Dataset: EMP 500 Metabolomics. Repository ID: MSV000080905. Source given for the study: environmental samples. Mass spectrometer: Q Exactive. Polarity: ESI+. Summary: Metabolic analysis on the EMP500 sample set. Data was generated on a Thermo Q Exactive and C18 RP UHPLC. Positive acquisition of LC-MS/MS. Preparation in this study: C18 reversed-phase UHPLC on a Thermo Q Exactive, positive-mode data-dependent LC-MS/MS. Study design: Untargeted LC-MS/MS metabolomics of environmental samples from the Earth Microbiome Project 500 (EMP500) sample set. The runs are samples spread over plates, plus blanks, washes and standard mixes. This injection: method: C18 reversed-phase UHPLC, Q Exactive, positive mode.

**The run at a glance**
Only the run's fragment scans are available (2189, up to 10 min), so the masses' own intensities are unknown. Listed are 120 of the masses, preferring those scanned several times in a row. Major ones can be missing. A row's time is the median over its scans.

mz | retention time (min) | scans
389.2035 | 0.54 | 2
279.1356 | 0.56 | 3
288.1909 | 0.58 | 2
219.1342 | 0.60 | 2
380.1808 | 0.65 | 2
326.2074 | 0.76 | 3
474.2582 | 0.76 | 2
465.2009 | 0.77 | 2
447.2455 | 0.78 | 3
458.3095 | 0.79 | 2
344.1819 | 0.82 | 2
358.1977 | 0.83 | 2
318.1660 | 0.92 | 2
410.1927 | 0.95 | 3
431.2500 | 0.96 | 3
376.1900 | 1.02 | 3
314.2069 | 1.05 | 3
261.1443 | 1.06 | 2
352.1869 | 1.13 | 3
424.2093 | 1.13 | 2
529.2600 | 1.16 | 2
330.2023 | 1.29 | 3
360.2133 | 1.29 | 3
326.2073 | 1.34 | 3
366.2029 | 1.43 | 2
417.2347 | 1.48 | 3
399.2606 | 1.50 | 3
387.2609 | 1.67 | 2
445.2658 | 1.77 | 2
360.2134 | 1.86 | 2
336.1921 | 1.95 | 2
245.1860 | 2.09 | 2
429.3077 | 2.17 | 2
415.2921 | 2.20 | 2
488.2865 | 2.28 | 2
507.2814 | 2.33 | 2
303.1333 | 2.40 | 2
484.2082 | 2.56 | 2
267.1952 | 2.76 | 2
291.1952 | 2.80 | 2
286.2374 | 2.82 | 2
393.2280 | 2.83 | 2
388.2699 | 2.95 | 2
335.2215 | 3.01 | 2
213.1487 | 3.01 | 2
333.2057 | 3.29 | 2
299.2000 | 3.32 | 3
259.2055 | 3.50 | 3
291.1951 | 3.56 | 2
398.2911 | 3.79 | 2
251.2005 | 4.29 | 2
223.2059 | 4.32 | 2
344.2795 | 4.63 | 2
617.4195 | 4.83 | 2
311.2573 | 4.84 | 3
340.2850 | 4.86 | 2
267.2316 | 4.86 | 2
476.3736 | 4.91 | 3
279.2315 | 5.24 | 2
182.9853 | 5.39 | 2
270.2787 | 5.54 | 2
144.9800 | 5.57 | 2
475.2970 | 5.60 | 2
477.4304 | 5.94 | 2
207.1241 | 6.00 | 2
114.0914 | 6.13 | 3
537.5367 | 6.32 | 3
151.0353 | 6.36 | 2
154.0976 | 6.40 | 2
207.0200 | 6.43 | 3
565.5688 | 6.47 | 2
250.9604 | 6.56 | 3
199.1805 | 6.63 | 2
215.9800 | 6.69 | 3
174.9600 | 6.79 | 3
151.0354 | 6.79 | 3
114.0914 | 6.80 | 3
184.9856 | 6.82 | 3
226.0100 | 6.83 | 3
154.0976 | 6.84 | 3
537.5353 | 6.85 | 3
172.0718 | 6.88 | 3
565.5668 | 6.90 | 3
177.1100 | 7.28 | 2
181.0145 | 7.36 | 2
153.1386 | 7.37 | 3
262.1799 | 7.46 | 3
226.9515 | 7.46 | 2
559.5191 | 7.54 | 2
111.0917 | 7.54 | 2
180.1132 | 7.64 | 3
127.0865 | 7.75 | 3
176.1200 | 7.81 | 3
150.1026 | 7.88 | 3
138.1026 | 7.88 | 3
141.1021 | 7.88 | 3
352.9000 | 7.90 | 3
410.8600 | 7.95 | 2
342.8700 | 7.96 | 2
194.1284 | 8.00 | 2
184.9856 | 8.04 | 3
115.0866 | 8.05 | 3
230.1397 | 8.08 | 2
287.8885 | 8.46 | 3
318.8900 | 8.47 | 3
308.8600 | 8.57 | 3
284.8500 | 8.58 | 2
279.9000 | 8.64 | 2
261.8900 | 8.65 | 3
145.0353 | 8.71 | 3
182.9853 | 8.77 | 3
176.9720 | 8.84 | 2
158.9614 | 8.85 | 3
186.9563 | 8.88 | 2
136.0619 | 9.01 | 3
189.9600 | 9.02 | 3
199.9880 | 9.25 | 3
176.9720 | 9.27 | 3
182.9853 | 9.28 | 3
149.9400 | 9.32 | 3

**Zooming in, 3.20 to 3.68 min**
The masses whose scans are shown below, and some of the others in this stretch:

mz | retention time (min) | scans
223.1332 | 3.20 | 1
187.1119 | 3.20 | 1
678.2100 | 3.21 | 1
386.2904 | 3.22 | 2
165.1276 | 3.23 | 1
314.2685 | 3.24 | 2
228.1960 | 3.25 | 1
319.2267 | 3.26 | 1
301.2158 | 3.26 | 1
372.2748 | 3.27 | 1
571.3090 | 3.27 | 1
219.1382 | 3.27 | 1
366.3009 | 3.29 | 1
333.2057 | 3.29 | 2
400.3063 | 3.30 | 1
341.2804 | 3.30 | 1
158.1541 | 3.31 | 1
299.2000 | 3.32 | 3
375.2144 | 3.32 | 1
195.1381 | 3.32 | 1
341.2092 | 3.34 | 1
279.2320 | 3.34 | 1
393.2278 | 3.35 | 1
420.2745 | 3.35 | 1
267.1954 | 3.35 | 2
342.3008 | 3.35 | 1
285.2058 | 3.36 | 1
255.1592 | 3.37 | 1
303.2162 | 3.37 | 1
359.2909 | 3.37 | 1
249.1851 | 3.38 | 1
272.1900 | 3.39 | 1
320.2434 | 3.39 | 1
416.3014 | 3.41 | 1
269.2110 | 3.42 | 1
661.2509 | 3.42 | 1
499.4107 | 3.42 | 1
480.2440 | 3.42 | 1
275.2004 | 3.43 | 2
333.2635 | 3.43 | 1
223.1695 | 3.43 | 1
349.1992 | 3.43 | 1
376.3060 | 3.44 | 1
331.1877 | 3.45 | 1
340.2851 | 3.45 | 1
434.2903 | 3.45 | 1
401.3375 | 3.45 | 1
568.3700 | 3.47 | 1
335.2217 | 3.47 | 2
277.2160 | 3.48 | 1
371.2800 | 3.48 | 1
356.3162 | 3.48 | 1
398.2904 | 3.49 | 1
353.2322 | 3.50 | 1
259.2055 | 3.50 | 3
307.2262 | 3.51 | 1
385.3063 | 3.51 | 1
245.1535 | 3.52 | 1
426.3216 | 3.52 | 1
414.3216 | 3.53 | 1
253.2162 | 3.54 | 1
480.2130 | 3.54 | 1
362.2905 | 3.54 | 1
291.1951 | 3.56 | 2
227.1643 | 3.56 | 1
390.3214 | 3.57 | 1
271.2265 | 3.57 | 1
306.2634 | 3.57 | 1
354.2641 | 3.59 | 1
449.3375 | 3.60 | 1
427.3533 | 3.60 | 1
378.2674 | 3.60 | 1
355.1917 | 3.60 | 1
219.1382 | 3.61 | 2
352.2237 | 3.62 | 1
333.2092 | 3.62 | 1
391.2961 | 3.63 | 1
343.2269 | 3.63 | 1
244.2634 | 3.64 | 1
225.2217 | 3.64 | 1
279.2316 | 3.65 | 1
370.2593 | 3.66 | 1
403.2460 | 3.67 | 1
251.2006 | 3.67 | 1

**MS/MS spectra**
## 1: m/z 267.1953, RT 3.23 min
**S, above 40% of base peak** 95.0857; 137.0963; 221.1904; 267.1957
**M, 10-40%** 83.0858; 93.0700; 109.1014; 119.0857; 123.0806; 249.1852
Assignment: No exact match. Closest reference: 1-methyl-4-(6-methylhept-5-en-2-yl)-2,3-dioxabicyclo[2.2.2]oct-5-ene, CC(C)=CCCC(C)C12C=CC(C)(CC1)OO2 ([M+H]+ 237.1849), shifted by +30.0106 (+CH2O). Formula C16H26O3, [M+H]+. The scaffold is a hypothesis.
Peak assignments: 83.0858 = C6H11+ (C10H16O3 lost) | 93.0700 = C7H9+ (C9H18O3 lost) | 95.0857 = C7H11+ (C9H16O3 lost) | 109.1014 = C8H13+ (C8H14O3 lost) | 119.0857 = C9H11+ (C7H16O3 lost) | 123.0806 = C8H11O+ (C8H16O2 lost) | 137.0963 = C9H13O+ (C7H14O2 lost) | 221.1904 = C15H25O+ (CH2O2 lost) | 249.1852 = C16H25O2+ (H2O lost) | 267.1957 = C16H27O3+ (precursor)

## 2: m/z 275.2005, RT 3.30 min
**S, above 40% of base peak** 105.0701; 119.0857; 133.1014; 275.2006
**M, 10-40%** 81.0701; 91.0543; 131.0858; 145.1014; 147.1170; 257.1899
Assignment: Composition C18H27O2+; not identified further. Likely class: Fatty Acyls.
Peak assignments: 81.0701 = C6H9+ (C12H18O2 lost) | 91.0543 = C7H7+ (C11H20O2 lost) | 105.0701 = C8H9+ (C10H18O2 lost) | 119.0857 = C9H11+ (C9H16O2 lost) | 131.0858 = C10H11+ (C8H16O2 lost) | 133.1014 = C10H13+ (C8H14O2 lost) | 145.1014 = C11H13+ (C7H14O2 lost) | 147.1170 = C11H15+ (C7H12O2 lost) | 257.1899 = C18H25O+ (H2O lost) | 275.2006 = C18H27O2+ (precursor)

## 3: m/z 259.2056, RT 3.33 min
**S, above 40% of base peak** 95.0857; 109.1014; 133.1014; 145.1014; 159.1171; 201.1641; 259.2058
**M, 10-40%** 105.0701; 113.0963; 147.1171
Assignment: Composition C18H27O+; not identified further.
Peak assignments: 95.0857 = C7H11+ (C11H16O lost) | 105.0701 = C8H9+ (C10H18O lost) | 109.1014 = C8H13+ (C10H14O lost) | 113.0963 = C7H13O+ (C11H14 lost) | 133.1014 = C10H13+ (C8H14O lost) | 145.1014 = C11H13+ (C7H14O lost) | 147.1171 = C11H15+ (C7H12O lost) | 159.1171 = C12H15+ (C6H12O lost) | 201.1641 = C15H21+ (C3H6O lost) | 259.2058 = C18H27O+ (precursor)

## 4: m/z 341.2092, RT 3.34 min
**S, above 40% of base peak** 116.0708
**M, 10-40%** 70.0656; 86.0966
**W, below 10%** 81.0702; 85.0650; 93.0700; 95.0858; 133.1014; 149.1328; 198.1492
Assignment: Likely formula C17H28N2O5 ([M+H]+, ion C17H29N2O5+). Likely class: Carboxylic acids and derivatives.
Possible structures for C17H28N2O5 [M+H]+ (probability): CCC(C)C(=O)C(=O)NC(C(=O)N1CCCC1C(=O)O)C(C)CC (in silico) 0.08 | CCC(C)C(NC(=O)C(=O)CC(C)C)C(=O)N1CCCC1C(=O)O (in silico) 0.03 | something else 0.89
Peak assignments: 70.0656 = C4H8N+ | 81.0702 = C6H9+ | 85.0650 = C5H9O+ | 86.0966 = C5H12N+ | 93.0700 = C7H9+ | 95.0858 = C7H11+ | 116.0708 = C5H10NO2+ | 133.1014 = C10H13+ | 149.1328 = C11H17+ (C6H12N2O5 lost) | 198.1492 = C11H20NO2+ (C6H9NO3 lost)

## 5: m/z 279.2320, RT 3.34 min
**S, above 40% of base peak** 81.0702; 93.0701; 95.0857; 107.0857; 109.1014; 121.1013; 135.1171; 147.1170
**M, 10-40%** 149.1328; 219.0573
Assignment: Precursor ion composition C18H31O2+; no structure assigned.
Peak assignments: 81.0702 = C6H9+ (C12H22O2 lost) | 93.0701 = C7H9+ (C11H22O2 lost) | 95.0857 = C7H11+ (C11H20O2 lost) | 107.0857 = C8H11+ (C10H20O2 lost) | 109.1014 = C8H13+ (C10H18O2 lost) | 121.1013 = C9H13+ (C9H18O2 lost) | 135.1171 = C10H15+ (C8H16O2 lost) | 147.1170 = C11H15+ (C7H16O2 lost) | 149.1328 = C11H17+ (C7H14O2 lost)

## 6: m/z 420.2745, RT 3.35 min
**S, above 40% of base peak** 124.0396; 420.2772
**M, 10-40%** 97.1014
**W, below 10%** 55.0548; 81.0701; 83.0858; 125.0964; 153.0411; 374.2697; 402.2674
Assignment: Likely formula C24H37NO5 ([M+H]+, ion C24H38NO5+).
Possible structures for C24H37NO5 [M+H]+ (probability): 5-(hexadecanoylamino)benzene-1,3-dicarboxylic acid, CCCCCCCCCCCCCCCC(=O)Nc1cc(C(=O)O)cc(C(=O)O)c1 0.24 | something else 0.76
Peak assignments: 55.0548 = C4H7+ | 81.0701 = C6H9+ | 83.0858 = C6H11+ | 97.1014 = C7H13+ | 124.0396 = C6H6NO2+ | 125.0964 = C8H13O+ | 374.2697 = C23H36NO3+ (CH2O2 lost) | 420.2772 = C24H38NO5+ (precursor)

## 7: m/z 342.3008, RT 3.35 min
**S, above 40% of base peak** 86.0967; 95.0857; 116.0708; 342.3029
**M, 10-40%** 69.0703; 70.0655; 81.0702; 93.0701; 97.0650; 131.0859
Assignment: Tentative composition C20H40NO3+.
Peak assignments: 69.0703 = C5H9+ | 70.0655 = C4H8N+ | 81.0702 = C6H9+ | 86.0967 = C5H12N+ | 93.0701 = C7H9+ | 95.0857 = C7H11+ | 97.0650 = C6H9O+ | 116.0708 = C5H10NO2+ | 131.0859 = C10H11+ | 342.3029 = C20H40NO3+ (precursor)

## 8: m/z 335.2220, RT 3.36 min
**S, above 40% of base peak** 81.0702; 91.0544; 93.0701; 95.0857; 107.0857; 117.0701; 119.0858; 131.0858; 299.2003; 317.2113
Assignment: Composition C20H31O4+; not identified further.
Peak assignments: 81.0702 = C6H9+ | 91.0544 = C7H7+ | 93.0701 = C7H9+ | 95.0857 = C7H11+ | 107.0857 = C8H11+ | 117.0701 = C9H9+ | 119.0858 = C9H11+ | 131.0858 = C10H11+ | 299.2003 = C20H27O2+ (2 H2O lost) | 317.2113 = C20H29O3+ (H2O lost)

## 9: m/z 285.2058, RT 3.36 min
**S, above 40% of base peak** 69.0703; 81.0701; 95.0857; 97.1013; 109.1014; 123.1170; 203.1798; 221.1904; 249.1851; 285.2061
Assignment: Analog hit: Nephromopsic acid | CCCCCCCCCCCCCC1OC(=O)C(C)C1C(=O)O | [M+H]+ | delta -42.0470 | -C3H6. So [M+H]+ of C16H28O4. Suggests C3H6 fewer (shorter chain). Treat the relationship as a lead only.
Peak assignments: 69.0703 = C5H9+ | 81.0701 = C6H9+ | 95.0857 = C7H11+ (C9H18O4 lost) | 97.1013 = C7H13+ (C9H16O4 lost) | 109.1014 = C8H13+ (C8H16O4 lost) | 123.1170 = C9H15+ (C7H14O4 lost) | 203.1798 = C15H23+ | 221.1904 = C15H25O+ (CH2O2 + H2O lost) | 249.1851 = C16H25O2+ (2 H2O lost) | 285.2061 = C16H29O4+ (precursor)

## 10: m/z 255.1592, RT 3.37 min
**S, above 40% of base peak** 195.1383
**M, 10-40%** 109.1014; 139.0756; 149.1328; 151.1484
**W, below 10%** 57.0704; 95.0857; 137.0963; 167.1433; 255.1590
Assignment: Likely formula C14H22O4 ([M+H]+, ion C14H23O4+).
Peak assignments: 57.0704 = C4H9+ (C10H14O4 lost) | 95.0857 = C7H11+ (C7H12O4 lost) | 109.1014 = C8H13+ (C6H10O4 lost) | 137.0963 = C9H13O+ (C5H10O3 lost) | 139.0756 = C8H11O2+ (C6H12O2 lost) | 149.1328 = C11H17+ (C3H6O4 lost) | 151.1484 = C11H19+ (C3H4O4 lost) | 167.1433 = C11H19O+ (C3H4O3 lost) | 195.1383 = C12H19O2+ (C2H4O2 lost) | 255.1590 = C14H23O4+ (precursor)

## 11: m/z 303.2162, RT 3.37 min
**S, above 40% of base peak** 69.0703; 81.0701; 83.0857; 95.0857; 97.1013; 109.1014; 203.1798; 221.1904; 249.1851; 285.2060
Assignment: Level 3: related to the [M+H]+ ion of bempedoic acid, CC(C)(CCCCCC(O)CCCCCC(C)(C)C(=O)O)C(=O)O, with -C3H6 (-42.0470 Da). So [M+H]+ of C16H30O5. Treat the relationship as a lead only.
Peak assignments: 69.0703 = C5H9+ | 81.0701 = C6H9+ | 83.0857 = C6H11+ | 95.0857 = C7H11+ | 97.1013 = C7H13+ | 109.1014 = C8H13+ (C8H18O5 lost) | 203.1798 = C15H23+ | 221.1904 = C15H25O+ | 249.1851 = C16H25O2+ (3 H2O lost)

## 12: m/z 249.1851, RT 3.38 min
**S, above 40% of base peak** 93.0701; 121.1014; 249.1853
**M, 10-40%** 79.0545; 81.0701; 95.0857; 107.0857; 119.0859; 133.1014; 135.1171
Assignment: Appears at about the same time as scan 1, and together they fit one molecule, C16H26O3, as [M+H]+ there and [M+H-H2O]+ here. So this ion is probably C16H25O2+.
Peak assignments: 79.0545 = C6H7+ (C10H18O2 lost) | 81.0701 = C6H9+ (C10H16O2 lost) | 93.0701 = C7H9+ (C9H16O2 lost) | 95.0857 = C7H11+ (C9H14O2 lost) | 107.0857 = C8H11+ (C8H14O2 lost) | 119.0859 = C9H11+ (C7H14O2 lost) | 121.1014 = C9H13+ (C7H12O2 lost) | 133.1014 = C10H13+ (C6H12O2 lost) | 135.1171 = C10H15+ (C6H10O2 lost) | 249.1853 = C16H25O2+ (precursor)

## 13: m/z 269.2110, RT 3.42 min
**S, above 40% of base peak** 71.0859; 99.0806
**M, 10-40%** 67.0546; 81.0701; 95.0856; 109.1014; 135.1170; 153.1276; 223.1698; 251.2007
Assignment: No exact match. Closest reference: FA 18:2;O ([M+H]+ 297.2424), shifted by -28.0313 (-C2H4). Ion C16H29O3+, neutral C16H28O3. Most simply C2H4 fewer (chain two carbons shorter), position undetermined. Treat the relationship as a lead only.
Peak assignments: 67.0546 = C5H7+ | 71.0859 = C5H11+ (C11H18O3 lost) | 81.0701 = C6H9+ (C10H20O3 lost) | 95.0856 = C7H11+ (C9H18O3 lost) | 99.0806 = C6H11O+ (C10H18O2 lost) | 109.1014 = C8H13+ (C8H16O3 lost) | 135.1170 = C10H15+ (C6H14O3 lost) | 153.1276 = C10H17O+ (C6H12O2 lost) | 251.2007 = C16H27O2+ (H2O lost)

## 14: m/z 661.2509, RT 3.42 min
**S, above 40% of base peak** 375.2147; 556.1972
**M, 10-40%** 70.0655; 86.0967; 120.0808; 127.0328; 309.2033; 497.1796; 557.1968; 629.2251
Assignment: Mass differences fit CH4O to 629.2251. Low-mass fragments fit 120.0808 C8H10N+, 86.0967 C5H12N+, 70.0655 C4H8N+. No confident formula. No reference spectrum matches.

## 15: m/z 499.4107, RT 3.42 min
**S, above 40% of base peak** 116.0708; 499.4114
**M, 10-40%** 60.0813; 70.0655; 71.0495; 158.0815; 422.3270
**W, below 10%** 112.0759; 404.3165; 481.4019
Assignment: Formula only (level 4): C28H54N2O5, [M+H]+.
Peak assignments: 60.0813 = C3H10N+ | 70.0655 = C4H8N+ | 71.0495 = C4H7O+ | 112.0759 = C6H10NO+ | 116.0708 = C5H10NO2+ | 158.0815 = C7H12NO3+ | 404.3165 = C25H42NO3+ | 422.3270 = C25H44NO4+ | 481.4019 = C28H53N2O4+ (H2O lost) | 499.4114 = C28H55N2O5+ (precursor)

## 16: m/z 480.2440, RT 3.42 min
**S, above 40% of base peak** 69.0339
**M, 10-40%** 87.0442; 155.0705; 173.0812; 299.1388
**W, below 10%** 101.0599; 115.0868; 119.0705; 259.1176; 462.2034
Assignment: Likely formula C21H34O11 ([M+NH4]+, ion C21H38NO11+).
Possible structures for C21H34O11 [M+NH4]+ (probability): COC(=O)CC(C)OC(=O)CC(C)OC(=O)CC(C)OC(=O)CC(C)OC(=O)CC(C)O (in silico) 0.20 | something else 0.80
Peak assignments: 69.0339 = C4H5O+ | 87.0442 = C4H7O2+ | 101.0599 = C5H9O2+ | 119.0705 = C5H11O3+ | 155.0705 = C8H11O3+ | 173.0812 = C8H13O4+ | 259.1176 = C12H19O6+

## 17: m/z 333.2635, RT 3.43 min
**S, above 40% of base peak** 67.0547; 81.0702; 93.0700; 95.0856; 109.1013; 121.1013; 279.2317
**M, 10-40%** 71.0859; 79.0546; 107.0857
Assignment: Mass differences fit 3 H2O to 279.2317. Low-mass fragments fit 121.1013 C9H13+, 109.1013 C8H13+, 107.0857 C8H11+, 95.0856 C7H11+, 93.0700 C7H9+, 81.0702 C6H9+, 79.0546 C6H7+, 71.0859 C5H11+, 67.0547 C5H7+. No confident formula. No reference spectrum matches.

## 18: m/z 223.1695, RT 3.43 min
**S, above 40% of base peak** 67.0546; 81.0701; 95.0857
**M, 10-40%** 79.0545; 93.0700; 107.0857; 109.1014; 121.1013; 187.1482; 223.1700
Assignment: Level 3: related to FA 20:3, with -C6H12 (-84.0939 Da). That gives C14H22O2 ([M+H]+). Most simply C6H12 fewer (shorter chain), position undetermined. The scaffold is a hypothesis.
Peak assignments: 67.0546 = C5H7+ (C9H16O2 lost) | 79.0545 = C6H7+ (C8H16O2 lost) | 81.0701 = C6H9+ (C8H14O2 lost) | 93.0700 = C7H9+ (C7H14O2 lost) | 95.0857 = C7H11+ (C7H12O2 lost) | 107.0857 = C8H11+ (C6H12O2 lost) | 109.1014 = C8H13+ (C6H10O2 lost) | 121.1013 = C9H13+ (C5H10O2 lost) | 187.1482 = C14H19+ (2 H2O lost) | 223.1700 = C14H23O2+ (precursor)

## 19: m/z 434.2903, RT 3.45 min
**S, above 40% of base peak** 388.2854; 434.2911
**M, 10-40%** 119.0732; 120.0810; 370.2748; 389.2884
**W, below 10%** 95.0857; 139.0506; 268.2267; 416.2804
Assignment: Composition C25H40NO5+; not identified further.
Peak assignments: 95.0857 = C7H11+ | 119.0732 = C8H9N+• | 120.0810 = C8H10N+ | 268.2267 = C16H30NO2+ (C9H10O3 lost) | 370.2748 = C24H36NO2+ (CH2O2 + H2O lost) | 388.2854 = C24H38NO3+ (CH2O2 lost) | 416.2804 = C25H38NO4+ (H2O lost) | 434.2911 = C25H40NO5+ (precursor)

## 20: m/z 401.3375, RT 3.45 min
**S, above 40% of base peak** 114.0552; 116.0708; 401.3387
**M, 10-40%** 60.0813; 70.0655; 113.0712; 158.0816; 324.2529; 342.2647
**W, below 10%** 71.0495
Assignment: Composition C22H45N2O4+; not identified further.
Peak assignments: 60.0813 = C3H10N+ | 70.0655 = C4H8N+ | 71.0495 = C4H7O+ | 113.0712 = C5H9N2O+ | 114.0552 = C5H8NO2+ | 116.0708 = C5H10NO2+ | 158.0816 = C7H12NO3+ | 324.2529 = C19H34NO3+ | 342.2647 = C19H36NO4+ (C3H9N lost) | 401.3387 = C22H45N2O4+ (precursor)

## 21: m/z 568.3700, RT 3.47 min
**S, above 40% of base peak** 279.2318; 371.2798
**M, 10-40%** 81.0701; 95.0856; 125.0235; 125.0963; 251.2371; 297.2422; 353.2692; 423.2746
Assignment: Low-mass fragments fit 95.0856 C7H11+, 81.0701 C6H9+. Candidate ion formulas, none certain: C27H54NO11+ 0.47. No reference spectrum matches.

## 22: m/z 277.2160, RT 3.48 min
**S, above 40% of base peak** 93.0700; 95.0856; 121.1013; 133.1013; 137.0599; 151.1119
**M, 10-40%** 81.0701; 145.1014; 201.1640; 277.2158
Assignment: Formula only (level 4): ion C18H29O2+; adduct uncertain.
Peak assignments: 81.0701 = C6H9+ (C12H20O2 lost) | 93.0700 = C7H9+ (C11H20O2 lost) | 95.0856 = C7H11+ (C11H18O2 lost) | 121.1013 = C9H13+ (C9H16O2 lost) | 133.1013 = C10H13+ (C8H16O2 lost) | 137.0599 = C8H9O2+ (C10H20 lost) | 145.1014 = C11H13+ (C7H16O2 lost) | 151.1119 = C10H15O+ (C8H14O lost) | 201.1640 = C15H21+ (C3H8O2 lost) | 277.2158 = C18H29O2+ (precursor)

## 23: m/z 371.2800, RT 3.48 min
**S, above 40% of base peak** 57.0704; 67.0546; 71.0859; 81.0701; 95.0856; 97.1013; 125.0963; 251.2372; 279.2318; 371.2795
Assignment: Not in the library, but it fragments like MG 18:1 offset by +13.9793 = +O -H2. So [M+H]+ of C21H38O5. Probably CH2 oxidized to a carbonyl; the site is not known. The formula is firmer than the structure.
Peak assignments: 57.0704 = C4H9+ | 67.0546 = C5H7+ | 71.0859 = C5H11+ | 81.0701 = C6H9+ | 95.0856 = C7H11+ | 97.1013 = C7H13+ | 125.0963 = C8H13O+ | 279.2318 = C18H31O2+ (C3H8O3 lost) | 371.2795 = C21H39O5+ (precursor)

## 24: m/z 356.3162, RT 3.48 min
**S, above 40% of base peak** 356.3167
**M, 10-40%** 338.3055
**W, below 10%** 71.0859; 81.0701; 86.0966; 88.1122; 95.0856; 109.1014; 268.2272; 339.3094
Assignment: Likely formula C21H41NO3 ([M+H]+, ion C21H42NO3+). Likely class: Fatty Acyls.
Peak assignments: 71.0859 = C5H11+ | 81.0701 = C6H9+ | 86.0966 = C5H12N+ | 88.1122 = C5H14N+ | 95.0856 = C7H11+ | 109.1014 = C8H13+ | 268.2272 = C16H30NO2+ (C5H12O lost) | 338.3055 = C21H40NO2+ (H2O lost) | 356.3167 = C21H42NO3+ (precursor)

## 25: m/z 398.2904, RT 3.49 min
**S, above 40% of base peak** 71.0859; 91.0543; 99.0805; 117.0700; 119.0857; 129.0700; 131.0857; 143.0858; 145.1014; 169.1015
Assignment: Likely formula C22H36O5 ([M+NH4]+, ion C22H40NO5+).
Peak assignments: 71.0859 = C5H11+ | 91.0543 = C7H7+ | 99.0805 = C6H11O+ | 117.0700 = C9H9+ | 119.0857 = C9H11+ | 129.0700 = C10H9+ | 131.0857 = C10H11+ | 143.0858 = C11H11+ | 145.1014 = C11H13+ | 169.1015 = C13H13+

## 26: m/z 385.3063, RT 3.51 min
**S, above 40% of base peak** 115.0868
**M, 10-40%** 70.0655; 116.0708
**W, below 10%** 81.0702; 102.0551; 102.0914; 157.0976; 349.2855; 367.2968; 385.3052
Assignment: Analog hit: FA 16:1 amide of ornithine | [M+H]+ | delta +15.9949 | +O. Likely C21H40N2O4, observed as [M+H]+. Reads as an extra oxygen (hydroxylated or oxidized form). Treat the relationship as a lead only.
Peak assignments: 70.0655 = C4H8N+ | 81.0702 = C6H9+ | 115.0868 = C5H11N2O+ | 116.0708 = C5H10NO2+ | 157.0976 = C7H13N2O2+ | 349.2855 = C21H37N2O2+ (2 H2O lost) | 367.2968 = C21H39N2O3+ (H2O lost) | 385.3052 = C21H41N2O4+ (precursor)

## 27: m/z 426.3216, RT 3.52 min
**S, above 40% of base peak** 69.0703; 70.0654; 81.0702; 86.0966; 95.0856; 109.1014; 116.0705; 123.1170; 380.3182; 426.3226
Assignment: Likely formula C24H43NO5 ([M+H]+, ion C24H44NO5+).
Peak assignments: 69.0703 = C5H9+ | 70.0654 = C4H8N+ | 81.0702 = C6H9+ | 86.0966 = C5H12N+ | 95.0856 = C7H11+ | 109.1014 = C8H13+ | 116.0705 = C5H10NO2+ | 123.1170 = C9H15+ | 380.3182 = C23H42NO3+ (CH2O2 lost) | 426.3226 = C24H44NO5+ (precursor)

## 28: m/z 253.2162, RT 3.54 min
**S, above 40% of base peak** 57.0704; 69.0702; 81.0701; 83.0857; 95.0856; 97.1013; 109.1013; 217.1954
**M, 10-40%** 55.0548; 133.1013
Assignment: Composition C16H29O2+; not identified further. Likely class: Fatty Acyls.
Peak assignments: 55.0548 = C4H7+ (C12H22O2 lost) | 57.0704 = C4H9+ (C12H20O2 lost) | 69.0702 = C5H9+ (C11H20O2 lost) | 81.0701 = C6H9+ (C10H20O2 lost) | 83.0857 = C6H11+ (C10H18O2 lost) | 95.0856 = C7H11+ (C9H18O2 lost) | 97.1013 = C7H13+ (C9H16O2 lost) | 109.1013 = C8H13+ (C8H16O2 lost) | 133.1013 = C10H13+ | 217.1954 = C16H25+ (2 H2O lost)

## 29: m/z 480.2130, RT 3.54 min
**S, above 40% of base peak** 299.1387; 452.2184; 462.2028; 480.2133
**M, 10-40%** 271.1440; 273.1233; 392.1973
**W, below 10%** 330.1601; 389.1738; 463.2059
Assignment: Likely formula C26H29N3O6 ([M+H]+, ion C26H30N3O6+).
Possible structures for C26H29N3O6 [M+H]+ (probability): C=CC1=C(C)C(=Cc2[nH]c(Cc3[nH]c(C=O)c(C)c3CCC(=O)O)c(CCC(=O)O)c2C)NC1=O 0.12 | C=CC1=C(C)C(=O)NC1=Cc1[nH]c(Cc2[nH]c(C=O)c(C)c2CCC(=O)O)c(CCC(=O)O)c1C 0.06 | something else 0.82
Peak assignments: 271.1440 = C16H19N2O2+ | 273.1233 = C15H17N2O3+ | 299.1387 = C17H19N2O3+ (C9H11NO3 lost) | 330.1601 = C21H20N3O+ (C5H10O5 lost) | 392.1973 = C23H26N3O3+ (C3H4O3 lost) | 452.2184 = C25H30N3O5+ (CO lost) | 462.2028 = C26H28N3O5+ (H2O lost) | 480.2133 = C26H30N3O6+ (precursor)

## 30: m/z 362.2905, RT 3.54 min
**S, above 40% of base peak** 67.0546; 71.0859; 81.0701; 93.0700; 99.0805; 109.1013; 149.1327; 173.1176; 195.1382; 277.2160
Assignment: Likely formula C19H36O5 ([M+NH4]+, ion C19H40NO5+).
Peak assignments: 67.0546 = C5H7+ | 71.0859 = C5H11+ | 81.0701 = C6H9+ | 93.0700 = C7H9+ | 99.0805 = C6H11O+ | 109.1013 = C8H13+ | 149.1327 = C11H17+ | 173.1176 = C9H17O3+ (C10H23NO2 lost) | 195.1382 = C12H19O2+ | 277.2160 = C18H29O2+

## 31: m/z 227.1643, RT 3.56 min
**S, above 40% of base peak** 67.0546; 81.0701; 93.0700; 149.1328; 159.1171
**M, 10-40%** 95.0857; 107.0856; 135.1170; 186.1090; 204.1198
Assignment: Composition C13H23O3+; not identified further. Likely class: Fatty Acyls.
Peak assignments: 67.0546 = C5H7+ (C8H16O3 lost) | 81.0701 = C6H9+ (C7H14O3 lost) | 93.0700 = C7H9+ (C6H14O3 lost) | 95.0857 = C7H11+ (C6H12O3 lost) | 107.0856 = C8H11+ (C5H12O3 lost) | 135.1170 = C10H15+ (C3H8O3 lost) | 149.1328 = C11H17+ (C2H6O3 lost) | 159.1171 = C12H15+

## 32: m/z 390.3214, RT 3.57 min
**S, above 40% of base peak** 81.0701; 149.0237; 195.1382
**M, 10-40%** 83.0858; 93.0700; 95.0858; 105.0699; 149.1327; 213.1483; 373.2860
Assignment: Tentative composition C21H44NO5+.
Peak assignments: 81.0701 = C6H9+ | 83.0858 = C6H11+ | 93.0700 = C7H9+ | 95.0858 = C7H11+ | 105.0699 = C8H9+ | 149.1327 = C11H17+ | 195.1382 = C12H19O2+ | 213.1483 = C12H21O3+

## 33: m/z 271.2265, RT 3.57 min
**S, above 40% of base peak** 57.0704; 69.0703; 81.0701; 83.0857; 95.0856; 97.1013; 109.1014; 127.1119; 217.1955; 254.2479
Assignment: Composition C16H31O3+; not identified further.
Peak assignments: 57.0704 = C4H9+ | 69.0703 = C5H9+ | 81.0701 = C6H9+ (C10H22O3 lost) | 83.0857 = C6H11+ (C10H20O3 lost) | 95.0856 = C7H11+ (C9H20O3 lost) | 97.1013 = C7H13+ (C9H18O3 lost) | 109.1014 = C8H13+ (C8H18O3 lost) | 127.1119 = C8H15O+ (C8H16O2 lost) | 217.1955 = C16H25+ (3 H2O lost)

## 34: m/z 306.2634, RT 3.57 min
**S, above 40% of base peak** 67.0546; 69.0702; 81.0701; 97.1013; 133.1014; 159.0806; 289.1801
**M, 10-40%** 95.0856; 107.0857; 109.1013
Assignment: Tentative composition C16H36NO4+. Another ion of the same compound would help confirm this.
Peak assignments: 67.0546 = C5H7+ | 69.0702 = C5H9+ | 81.0701 = C6H9+ | 95.0856 = C7H11+ | 97.1013 = C7H13+ | 107.0857 = C8H11+ | 109.1013 = C8H13+ | 133.1014 = C10H13+

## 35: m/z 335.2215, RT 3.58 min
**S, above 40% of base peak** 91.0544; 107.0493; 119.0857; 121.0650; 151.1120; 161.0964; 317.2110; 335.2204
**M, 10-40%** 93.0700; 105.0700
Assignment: Composition C20H31O4+; not identified further.
Peak assignments: 91.0544 = C7H7+ | 93.0700 = C7H9+ | 105.0700 = C8H9+ | 107.0493 = C7H7O+ | 119.0857 = C9H11+ | 121.0650 = C8H9O+ | 151.1120 = C10H15O+ (C10H16O3 lost) | 161.0964 = C11H13O+ (C9H18O3 lost) | 317.2110 = C20H29O3+ (H2O lost) | 335.2204 = C20H31O4+ (precursor)

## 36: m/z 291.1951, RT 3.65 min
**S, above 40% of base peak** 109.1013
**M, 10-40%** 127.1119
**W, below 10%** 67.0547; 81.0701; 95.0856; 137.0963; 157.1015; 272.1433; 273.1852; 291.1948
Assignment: Composition C18H27O3+; not identified further.
Peak assignments: 67.0547 = C5H7+ | 81.0701 = C6H9+ | 95.0856 = C7H11+ (C11H16O3 lost) | 109.1013 = C8H13+ (C10H14O3 lost) | 127.1119 = C8H15O+ (C10H12O2 lost) | 137.0963 = C9H13O+ (C9H14O2 lost) | 157.1015 = C12H13+ (C6H14O3 lost) | 273.1852 = C18H25O2+ (H2O lost) | 291.1948 = C18H27O3+ (precursor)

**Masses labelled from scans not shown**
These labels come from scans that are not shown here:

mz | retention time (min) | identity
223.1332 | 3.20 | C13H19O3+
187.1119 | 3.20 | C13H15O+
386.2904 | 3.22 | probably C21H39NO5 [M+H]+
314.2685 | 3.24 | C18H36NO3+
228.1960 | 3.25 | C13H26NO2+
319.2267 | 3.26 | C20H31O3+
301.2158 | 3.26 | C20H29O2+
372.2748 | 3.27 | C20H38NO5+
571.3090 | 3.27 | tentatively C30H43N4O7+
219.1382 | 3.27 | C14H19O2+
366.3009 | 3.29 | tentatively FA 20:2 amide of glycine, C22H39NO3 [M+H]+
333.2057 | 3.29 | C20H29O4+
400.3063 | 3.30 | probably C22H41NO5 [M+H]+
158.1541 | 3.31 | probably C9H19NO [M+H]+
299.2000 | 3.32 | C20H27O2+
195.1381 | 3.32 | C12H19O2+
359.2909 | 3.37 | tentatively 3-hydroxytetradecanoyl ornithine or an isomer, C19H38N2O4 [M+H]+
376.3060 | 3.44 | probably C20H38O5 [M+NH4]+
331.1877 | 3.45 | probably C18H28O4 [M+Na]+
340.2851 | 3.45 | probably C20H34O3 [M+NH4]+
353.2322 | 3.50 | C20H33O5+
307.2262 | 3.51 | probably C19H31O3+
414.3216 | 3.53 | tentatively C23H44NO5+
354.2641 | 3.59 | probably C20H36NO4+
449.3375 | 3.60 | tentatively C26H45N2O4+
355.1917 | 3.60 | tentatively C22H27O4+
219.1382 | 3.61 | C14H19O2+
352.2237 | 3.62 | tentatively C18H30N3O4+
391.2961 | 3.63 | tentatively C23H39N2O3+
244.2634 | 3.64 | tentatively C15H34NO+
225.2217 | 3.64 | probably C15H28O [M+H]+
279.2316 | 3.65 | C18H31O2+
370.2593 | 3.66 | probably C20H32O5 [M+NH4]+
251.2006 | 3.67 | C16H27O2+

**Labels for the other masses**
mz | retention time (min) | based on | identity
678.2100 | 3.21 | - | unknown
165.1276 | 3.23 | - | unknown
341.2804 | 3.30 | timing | probably [M+H-H2O]+ of the molecule that gives 359.2909 (tentatively 3-hydroxytetradecanoyl ornithine or an isomer)
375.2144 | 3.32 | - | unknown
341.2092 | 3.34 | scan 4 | probably C17H28N2O5 [M+H]+
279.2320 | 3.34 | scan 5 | C18H31O2+
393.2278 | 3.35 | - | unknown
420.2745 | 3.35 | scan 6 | probably C24H37NO5 [M+H]+
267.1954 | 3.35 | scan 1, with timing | probably [M+H-2H2O]+ of the molecule that gives 303.2162 (C16H30O5)
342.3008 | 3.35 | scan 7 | tentatively C20H40NO3+
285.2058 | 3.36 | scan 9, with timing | probably [M+H-H2O]+ of the molecule that gives 303.2162 (C16H30O5)
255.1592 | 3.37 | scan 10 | probably C14H22O4 [M+H]+
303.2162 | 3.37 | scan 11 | probably C16H30O5 [M+H]+
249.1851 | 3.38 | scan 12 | C16H25O2+
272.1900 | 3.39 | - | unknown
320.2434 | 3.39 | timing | probably [M+NH4]+ of the molecule that gives 303.2162 (C16H30O5)
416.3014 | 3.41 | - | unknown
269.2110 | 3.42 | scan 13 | probably C16H28O3 [M+H]+
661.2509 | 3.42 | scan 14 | unknown
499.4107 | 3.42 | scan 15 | probably C28H54N2O5 [M+H]+
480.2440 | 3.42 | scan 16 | probably C21H34O11 [M+NH4]+
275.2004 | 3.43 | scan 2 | C18H27O2+
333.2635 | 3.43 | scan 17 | unknown
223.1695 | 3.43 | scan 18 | probably C14H22O2 [M+H]+
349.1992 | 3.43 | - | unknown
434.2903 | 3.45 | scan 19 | C25H40NO5+
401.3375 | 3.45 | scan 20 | C22H45N2O4+
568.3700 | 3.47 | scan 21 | unknown
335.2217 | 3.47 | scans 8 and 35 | C20H31O4+
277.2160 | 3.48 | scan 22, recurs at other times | C18H29O2+ (perhaps background, or a peak's tail)
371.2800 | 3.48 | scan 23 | probably C21H38O5 [M+H]+
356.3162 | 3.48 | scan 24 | probably C21H41NO3 [M+H]+
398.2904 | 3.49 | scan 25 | probably C22H36O5 [M+NH4]+
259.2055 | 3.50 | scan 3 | C18H27O+
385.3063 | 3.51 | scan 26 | probably C21H40N2O4 [M+H]+
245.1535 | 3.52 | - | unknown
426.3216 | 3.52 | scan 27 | probably C24H43NO5 [M+H]+
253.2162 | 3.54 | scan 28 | C16H29O2+
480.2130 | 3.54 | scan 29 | probably C26H29N3O6 [M+H]+
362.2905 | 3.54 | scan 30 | probably C19H36O5 [M+NH4]+
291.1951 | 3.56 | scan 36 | C18H27O3+
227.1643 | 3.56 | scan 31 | C13H23O3+
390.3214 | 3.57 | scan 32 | tentatively C21H44NO5+
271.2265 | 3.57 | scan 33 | C16H31O3+
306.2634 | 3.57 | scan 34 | tentatively C16H36NO4+
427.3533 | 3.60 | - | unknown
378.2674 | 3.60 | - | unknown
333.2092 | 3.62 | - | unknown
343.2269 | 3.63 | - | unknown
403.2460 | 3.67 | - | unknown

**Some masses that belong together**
- At 3.37 min, 4 masses probably come from one molecule, C16H30O5: 303.2162 [M+H]+, 320.2434 [M+NH4]+, 285.2058 [M+H-H2O]+ and 267.1954 [M+H-2H2O]+.
- At 3.37 min, 2 masses probably come from one molecule, tentatively 3-hydroxytetradecanoyl ornithine or an isomer (C19H38N2O4): 359.2909 [M+H]+ and 341.2804 [M+H-H2O]+.